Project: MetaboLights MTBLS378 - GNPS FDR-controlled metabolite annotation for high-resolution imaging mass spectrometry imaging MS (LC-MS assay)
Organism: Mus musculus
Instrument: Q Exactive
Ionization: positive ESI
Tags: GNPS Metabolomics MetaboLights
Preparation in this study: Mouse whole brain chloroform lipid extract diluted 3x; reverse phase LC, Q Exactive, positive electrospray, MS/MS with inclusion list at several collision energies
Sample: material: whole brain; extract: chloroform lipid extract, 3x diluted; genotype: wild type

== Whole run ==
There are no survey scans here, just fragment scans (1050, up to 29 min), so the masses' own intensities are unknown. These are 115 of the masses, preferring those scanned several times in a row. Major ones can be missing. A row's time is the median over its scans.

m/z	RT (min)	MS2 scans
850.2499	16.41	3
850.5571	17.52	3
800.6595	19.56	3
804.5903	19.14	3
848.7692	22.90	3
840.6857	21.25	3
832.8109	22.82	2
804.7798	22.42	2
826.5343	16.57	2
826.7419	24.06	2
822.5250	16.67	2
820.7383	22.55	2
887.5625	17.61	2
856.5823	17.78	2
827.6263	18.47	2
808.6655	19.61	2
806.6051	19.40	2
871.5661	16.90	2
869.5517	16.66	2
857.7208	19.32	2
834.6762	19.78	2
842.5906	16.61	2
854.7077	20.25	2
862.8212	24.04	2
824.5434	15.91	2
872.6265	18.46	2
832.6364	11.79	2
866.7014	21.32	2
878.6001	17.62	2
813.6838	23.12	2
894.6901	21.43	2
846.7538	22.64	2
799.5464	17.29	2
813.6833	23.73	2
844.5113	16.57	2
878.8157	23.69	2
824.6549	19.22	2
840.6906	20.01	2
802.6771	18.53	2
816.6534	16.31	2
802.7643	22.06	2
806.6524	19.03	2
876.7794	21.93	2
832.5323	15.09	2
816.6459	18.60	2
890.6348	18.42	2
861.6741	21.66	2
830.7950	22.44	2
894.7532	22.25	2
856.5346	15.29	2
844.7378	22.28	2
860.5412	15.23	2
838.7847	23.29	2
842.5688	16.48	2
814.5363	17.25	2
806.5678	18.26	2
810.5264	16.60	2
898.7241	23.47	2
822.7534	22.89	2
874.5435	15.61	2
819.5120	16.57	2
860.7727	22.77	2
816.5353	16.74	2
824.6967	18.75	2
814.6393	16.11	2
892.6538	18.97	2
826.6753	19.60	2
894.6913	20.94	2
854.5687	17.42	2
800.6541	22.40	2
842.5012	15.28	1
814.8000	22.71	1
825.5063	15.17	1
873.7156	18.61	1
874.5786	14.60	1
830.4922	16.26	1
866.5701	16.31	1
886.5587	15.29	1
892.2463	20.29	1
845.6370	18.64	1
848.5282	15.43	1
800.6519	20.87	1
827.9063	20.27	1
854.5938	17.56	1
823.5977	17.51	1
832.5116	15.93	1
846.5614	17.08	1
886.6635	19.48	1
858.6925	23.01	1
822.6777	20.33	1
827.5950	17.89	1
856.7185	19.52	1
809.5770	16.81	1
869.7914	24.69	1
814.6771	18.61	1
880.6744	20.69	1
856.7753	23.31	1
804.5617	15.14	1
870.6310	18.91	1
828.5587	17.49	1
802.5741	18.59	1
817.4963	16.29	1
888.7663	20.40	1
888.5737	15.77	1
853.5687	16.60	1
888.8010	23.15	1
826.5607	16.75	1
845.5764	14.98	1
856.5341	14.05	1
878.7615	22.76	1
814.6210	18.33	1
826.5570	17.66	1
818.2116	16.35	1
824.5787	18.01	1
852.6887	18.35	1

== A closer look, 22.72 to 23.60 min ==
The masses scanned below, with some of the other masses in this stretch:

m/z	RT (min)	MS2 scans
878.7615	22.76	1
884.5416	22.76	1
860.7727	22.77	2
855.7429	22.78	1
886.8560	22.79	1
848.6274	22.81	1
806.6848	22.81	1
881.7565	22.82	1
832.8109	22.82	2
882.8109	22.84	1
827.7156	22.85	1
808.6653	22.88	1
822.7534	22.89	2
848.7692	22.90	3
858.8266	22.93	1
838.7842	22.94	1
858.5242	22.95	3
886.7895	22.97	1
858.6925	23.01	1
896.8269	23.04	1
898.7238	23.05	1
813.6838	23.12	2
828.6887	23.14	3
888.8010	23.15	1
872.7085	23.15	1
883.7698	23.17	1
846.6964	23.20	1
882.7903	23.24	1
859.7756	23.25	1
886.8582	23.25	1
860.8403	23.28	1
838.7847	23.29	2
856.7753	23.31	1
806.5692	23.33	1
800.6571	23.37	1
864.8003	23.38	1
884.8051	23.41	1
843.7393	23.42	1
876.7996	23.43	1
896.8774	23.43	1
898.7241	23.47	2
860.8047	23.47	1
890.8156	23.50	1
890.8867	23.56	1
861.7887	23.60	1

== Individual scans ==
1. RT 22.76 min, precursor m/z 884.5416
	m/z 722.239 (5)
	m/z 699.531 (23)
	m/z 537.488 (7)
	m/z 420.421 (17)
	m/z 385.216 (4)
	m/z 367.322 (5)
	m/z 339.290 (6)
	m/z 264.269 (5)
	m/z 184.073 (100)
Fragments: 537.488 C34H65O4+, 339.290 C21H39O3+. Tentative composition C50H79NO10P+.

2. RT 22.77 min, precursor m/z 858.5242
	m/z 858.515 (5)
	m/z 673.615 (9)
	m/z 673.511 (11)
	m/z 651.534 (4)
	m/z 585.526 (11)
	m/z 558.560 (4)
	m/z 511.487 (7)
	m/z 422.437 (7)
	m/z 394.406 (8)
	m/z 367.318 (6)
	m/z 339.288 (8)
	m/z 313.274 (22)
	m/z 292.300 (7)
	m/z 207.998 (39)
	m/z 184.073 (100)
Fragments: 339.288 C21H39O3+, 313.274 C19H37O3+, 207.998 C3H8NNaO6P+. The ion is C46H78NNaO10P+. Likely class: Glycerophospholipids.

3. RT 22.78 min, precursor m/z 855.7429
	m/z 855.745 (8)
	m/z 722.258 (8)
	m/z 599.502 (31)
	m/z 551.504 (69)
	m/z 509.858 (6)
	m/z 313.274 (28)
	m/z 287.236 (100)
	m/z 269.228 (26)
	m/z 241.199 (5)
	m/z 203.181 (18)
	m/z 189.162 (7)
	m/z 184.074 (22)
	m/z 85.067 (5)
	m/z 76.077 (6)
Peaks explained: 599.502 C39H67O4+, 551.504 C35H67O4+, 313.274 C19H37O3+, 287.236 C20H31O+. Likely formula C55H98O6 ([M+H]+, ion C55H99O6+). Likely class: Glycerolipids.

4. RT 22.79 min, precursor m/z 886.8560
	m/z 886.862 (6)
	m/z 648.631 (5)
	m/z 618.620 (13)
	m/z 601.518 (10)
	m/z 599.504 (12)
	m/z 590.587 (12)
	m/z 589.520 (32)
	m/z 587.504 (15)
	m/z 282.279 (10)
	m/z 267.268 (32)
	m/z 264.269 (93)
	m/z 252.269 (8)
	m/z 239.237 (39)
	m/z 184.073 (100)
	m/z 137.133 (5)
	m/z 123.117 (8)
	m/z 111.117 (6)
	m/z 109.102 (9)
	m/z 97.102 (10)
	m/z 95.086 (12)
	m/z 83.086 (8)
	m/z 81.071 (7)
Fragments with one fitting formula: 137.133 C10H17+, 109.102 C8H13+, 97.102 C7H13+. Formula: undetermined. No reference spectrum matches.

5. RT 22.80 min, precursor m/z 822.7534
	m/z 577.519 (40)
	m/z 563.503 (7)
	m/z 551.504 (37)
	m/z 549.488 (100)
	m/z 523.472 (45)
Assigned product ions: 577.519 C37H69O4+, 551.504 C35H67O4+, 549.488 C35H65O4+, 523.472 C33H63O4+. triacylglycerol; TG 48:1; C51H96O6; [M+NH4]+.

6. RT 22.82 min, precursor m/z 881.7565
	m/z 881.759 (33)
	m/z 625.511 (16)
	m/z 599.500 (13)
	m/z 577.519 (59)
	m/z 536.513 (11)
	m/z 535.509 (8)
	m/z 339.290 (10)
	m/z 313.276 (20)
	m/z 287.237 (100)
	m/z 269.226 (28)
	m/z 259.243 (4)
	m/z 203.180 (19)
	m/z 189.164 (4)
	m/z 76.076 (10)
Fragments: 577.519 C37H69O4+, 287.237 C20H31O+. Tentative composition C57H101O6+.

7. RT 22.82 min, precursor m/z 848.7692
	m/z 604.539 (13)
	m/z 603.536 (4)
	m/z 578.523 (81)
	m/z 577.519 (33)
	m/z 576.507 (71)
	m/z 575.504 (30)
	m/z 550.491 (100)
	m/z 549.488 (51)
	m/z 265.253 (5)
Peaks explained: 577.519 C37H69O4+, 575.504 C37H67O4+, 549.488 C35H65O4+, 265.253 C18H33O+. triacylglycerol; TG 50:2; C53H98O6; [M+NH4]+.

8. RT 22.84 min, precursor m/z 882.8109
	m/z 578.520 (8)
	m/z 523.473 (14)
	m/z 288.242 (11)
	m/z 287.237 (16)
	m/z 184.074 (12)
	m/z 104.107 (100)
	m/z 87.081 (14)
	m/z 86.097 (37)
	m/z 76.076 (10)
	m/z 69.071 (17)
Fragments: 287.237 C20H31O+, 104.107 C5H14NO+, 86.097 C5H12N+, 69.071 C5H9+. Tentative composition C54H108NO7+.

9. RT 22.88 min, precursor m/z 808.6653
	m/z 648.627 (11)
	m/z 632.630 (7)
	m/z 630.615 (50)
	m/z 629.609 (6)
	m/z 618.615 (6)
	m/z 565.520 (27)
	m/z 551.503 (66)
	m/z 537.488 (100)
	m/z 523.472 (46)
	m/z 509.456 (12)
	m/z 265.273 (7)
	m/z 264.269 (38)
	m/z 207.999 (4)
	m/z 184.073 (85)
Peaks explained: 565.520 C36H69O4+, 551.503 C35H67O4+, 537.488 C34H65O4+, 523.472 C33H63O4+, 509.456 C32H61O4+, 264.269 C18H34N+. Fragments are those of a hexosylceramide. Mass fits HexCer 18:1;O2/24:2, C48H89NO8, as [M+H]+.

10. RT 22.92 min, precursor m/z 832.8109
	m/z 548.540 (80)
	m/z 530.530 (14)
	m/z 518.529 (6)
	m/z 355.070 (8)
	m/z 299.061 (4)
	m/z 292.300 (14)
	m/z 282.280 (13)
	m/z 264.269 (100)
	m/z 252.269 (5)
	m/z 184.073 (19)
Fragment formulas: 548.540 C36H70NO2+, 264.269 C18H34N+. Tentatively CCCCCCCCCCCCCC=CC(O)C(COC(=O)CCCCCCCCCCCCCCCCC)NC(=O)CCCCCCCCCCCCCCCCC or a related isomer (C54H105NO4, [M+H]+). Likely class: Fatty Acyls.

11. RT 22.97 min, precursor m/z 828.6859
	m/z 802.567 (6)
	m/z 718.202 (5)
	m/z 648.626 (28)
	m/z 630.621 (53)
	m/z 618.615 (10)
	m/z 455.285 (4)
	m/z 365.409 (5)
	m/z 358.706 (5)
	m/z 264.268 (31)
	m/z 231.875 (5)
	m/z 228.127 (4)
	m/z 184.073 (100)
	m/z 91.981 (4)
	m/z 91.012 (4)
Assigned product ions: 648.626 C42H82NO3+, 264.268 C18H34N+. Level 3: PC O-40:2 | C48H94NO7P | [M+H]+.

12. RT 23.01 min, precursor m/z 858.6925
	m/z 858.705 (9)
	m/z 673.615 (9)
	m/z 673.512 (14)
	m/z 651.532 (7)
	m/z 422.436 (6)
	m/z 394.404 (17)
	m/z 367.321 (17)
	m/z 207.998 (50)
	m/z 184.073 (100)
Assigned product ions: 651.532 C36H76O7P+, 422.436 C28H56NO+, 394.404 C26H52NO+, 367.321 C23H43O3+. Fragments are those of a phosphatidylcholine. Mass fits PC 41:1, C49H96NO8P, as [M+H]+.

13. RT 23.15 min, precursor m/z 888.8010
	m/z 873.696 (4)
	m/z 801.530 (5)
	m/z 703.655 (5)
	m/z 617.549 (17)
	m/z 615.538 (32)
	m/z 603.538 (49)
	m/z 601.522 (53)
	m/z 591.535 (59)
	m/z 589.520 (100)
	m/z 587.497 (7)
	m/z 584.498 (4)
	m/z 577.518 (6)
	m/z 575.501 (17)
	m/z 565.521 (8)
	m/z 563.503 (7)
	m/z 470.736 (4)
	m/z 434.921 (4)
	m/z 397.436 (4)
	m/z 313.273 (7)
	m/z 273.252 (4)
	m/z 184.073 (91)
Fragments: 617.549 C40H73O4+, 591.535 C38H71O4+, 589.520 C38H69O4+, 575.501 C37H67O4+, 563.503 C36H67O4+, 313.273 C19H37O3+. Lipid: TG 53:3 (C56H102O6, [M+NH4]+).

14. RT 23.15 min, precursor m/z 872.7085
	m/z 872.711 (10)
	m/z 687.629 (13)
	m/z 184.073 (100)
Probably PC 42:1, C50H98NO8P, as [M+H]+.

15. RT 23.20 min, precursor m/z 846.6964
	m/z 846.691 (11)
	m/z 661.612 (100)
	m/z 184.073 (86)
PC 40:0, C48H96NO8P, [M+H]+; phosphatidylcholine by its class-specific fragments.

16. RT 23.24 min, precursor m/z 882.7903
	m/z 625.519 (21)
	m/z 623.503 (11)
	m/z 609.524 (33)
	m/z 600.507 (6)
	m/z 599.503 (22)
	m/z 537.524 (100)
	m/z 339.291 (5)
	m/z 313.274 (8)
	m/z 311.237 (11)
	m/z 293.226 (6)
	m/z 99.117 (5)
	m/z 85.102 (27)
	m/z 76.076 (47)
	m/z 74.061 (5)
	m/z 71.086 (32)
Peaks explained: 609.524 C41H69O3+, 537.524 C35H69O3+. The ion is C57H104NO5+. Likely class: Glycerolipids.

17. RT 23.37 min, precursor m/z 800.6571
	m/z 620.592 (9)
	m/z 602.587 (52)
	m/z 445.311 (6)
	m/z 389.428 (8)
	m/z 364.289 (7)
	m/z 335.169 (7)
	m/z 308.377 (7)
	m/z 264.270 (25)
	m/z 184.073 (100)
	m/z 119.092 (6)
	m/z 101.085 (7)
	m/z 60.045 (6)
Formula: undetermined. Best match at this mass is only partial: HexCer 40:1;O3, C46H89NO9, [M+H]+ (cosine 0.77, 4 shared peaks).

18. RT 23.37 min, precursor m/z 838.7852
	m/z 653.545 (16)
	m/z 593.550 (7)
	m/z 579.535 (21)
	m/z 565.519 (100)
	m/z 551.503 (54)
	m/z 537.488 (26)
Assigned product ions: 593.550 C38H73O4+, 579.535 C37H71O4+, 565.519 C36H69O4+, 551.503 C35H67O4+, 537.488 C34H65O4+. Level 3: TG 49:0 | C52H100O6 | [M+NH4]+.

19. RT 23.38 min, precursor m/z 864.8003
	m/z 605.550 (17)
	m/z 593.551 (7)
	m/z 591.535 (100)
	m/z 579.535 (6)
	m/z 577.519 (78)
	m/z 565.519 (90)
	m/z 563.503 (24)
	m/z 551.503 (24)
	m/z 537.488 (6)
Assigned ions: 591.535 C38H71O4+, 577.519 C37H69O4+, 565.519 C36H69O4+, 551.503 C35H67O4+. Lipid: TG 51:1 (C54H102O6, [M+NH4]+). Sum composition; the individual chains are not resolved.

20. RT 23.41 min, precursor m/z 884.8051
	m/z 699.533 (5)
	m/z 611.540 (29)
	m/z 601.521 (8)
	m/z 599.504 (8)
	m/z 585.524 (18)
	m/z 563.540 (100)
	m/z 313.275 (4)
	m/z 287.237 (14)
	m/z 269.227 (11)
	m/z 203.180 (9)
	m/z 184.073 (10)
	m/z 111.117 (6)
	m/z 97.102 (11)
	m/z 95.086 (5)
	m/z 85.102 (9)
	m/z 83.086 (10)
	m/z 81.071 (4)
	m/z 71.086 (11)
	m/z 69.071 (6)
Assigned product ions: 611.540 C41H71O3+, 585.524 C39H69O3+, 563.540 C37H71O3+, 287.237 C20H31O+. Tentative composition C57H106NO5+.

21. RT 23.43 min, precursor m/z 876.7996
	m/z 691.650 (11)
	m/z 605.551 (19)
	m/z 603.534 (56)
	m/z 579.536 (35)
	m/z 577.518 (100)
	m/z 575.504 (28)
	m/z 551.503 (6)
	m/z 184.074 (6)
Fragment formulas: 603.534 C39H71O4+, 579.536 C37H71O4+, 577.518 C37H69O4+, 575.504 C37H67O4+. Level 3: TG 52:2 | C55H102O6 | [M+NH4]+.

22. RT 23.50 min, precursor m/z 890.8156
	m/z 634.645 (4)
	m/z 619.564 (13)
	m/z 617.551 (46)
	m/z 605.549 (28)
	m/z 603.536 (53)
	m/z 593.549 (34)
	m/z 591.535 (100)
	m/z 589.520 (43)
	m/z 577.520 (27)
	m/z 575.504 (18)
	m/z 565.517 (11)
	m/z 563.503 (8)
Fragments: 617.551 C40H73O4+, 605.549 C39H73O4+, 603.536 C39H71O4+, 593.549 C38H73O4+, 591.535 C38H71O4+, 589.520 C38H69O4+. [M+NH4]+ of TG 53:2, C56H104O6 (rule-based lipid annotation).

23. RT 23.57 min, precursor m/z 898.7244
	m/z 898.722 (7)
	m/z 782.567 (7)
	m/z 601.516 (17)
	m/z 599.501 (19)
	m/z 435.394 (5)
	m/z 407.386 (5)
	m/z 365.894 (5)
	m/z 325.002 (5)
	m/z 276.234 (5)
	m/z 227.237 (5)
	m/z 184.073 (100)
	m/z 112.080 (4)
PC 44:2, C52H100NO8P, [M+H]+; phosphatidylcholine by its class-specific fragments.

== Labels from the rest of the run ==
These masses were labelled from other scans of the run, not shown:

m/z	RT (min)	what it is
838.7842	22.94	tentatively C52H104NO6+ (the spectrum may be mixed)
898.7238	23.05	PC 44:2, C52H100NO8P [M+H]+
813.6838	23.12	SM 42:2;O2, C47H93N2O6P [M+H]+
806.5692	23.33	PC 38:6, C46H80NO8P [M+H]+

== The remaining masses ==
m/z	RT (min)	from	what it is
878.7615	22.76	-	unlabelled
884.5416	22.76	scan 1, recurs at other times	tentatively C50H79NO10P+ (perhaps background, or a peak's tail)
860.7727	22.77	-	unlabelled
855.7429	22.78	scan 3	probably C55H98O6 [M+H]+
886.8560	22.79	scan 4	unlabelled
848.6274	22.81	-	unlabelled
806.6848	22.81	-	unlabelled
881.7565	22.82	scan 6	tentatively C57H101O6+
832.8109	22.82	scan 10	tentatively CCCCCCCCCCCCCC=CC(O)C(COC(=O)CCCCCCCCCCCCCCCCC)NC(=O)CCCCCCCCCCCCCCCCC or an isomer, C54H105NO4 [M+H]+
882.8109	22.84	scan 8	tentatively C54H108NO7+
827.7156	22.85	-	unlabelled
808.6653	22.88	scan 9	HexCer 18:1;O2/24:2, C48H89NO8 [M+H]+
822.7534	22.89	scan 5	TG 48:1, C51H96O6 [M+NH4]+
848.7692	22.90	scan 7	TG 50:2, C53H98O6 [M+NH4]+
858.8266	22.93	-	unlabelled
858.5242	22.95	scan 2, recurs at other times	C46H78NNaO10P+ (perhaps background, or a peak's tail)
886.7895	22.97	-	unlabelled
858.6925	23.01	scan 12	PC 41:1, C49H96NO8P [M+H]+
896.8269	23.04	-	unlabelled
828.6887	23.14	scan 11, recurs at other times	PC O-40:2, C48H94NO7P [M+H]+ (perhaps background, or a peak's tail)
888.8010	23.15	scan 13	TG 53:3, C56H102O6 [M+NH4]+
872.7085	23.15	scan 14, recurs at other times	likely PC 42:1, C50H98NO8P [M+H]+ (perhaps background, or a peak's tail)
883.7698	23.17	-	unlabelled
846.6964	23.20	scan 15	PC 40:0, C48H96NO8P [M+H]+
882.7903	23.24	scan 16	C57H104NO5+
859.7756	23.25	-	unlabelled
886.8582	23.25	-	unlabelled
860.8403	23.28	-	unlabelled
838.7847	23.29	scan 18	TG 49:0, C52H100O6 [M+NH4]+
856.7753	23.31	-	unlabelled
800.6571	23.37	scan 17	unlabelled
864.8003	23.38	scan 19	TG 51:1, C54H102O6 [M+NH4]+
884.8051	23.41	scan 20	tentatively C57H106NO5+
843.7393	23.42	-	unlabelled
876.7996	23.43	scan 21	TG 52:2, C55H102O6 [M+NH4]+
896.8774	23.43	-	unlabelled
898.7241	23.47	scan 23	PC 44:2, C52H100NO8P [M+H]+
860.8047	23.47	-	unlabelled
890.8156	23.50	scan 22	TG 53:2, C56H104O6 [M+NH4]+
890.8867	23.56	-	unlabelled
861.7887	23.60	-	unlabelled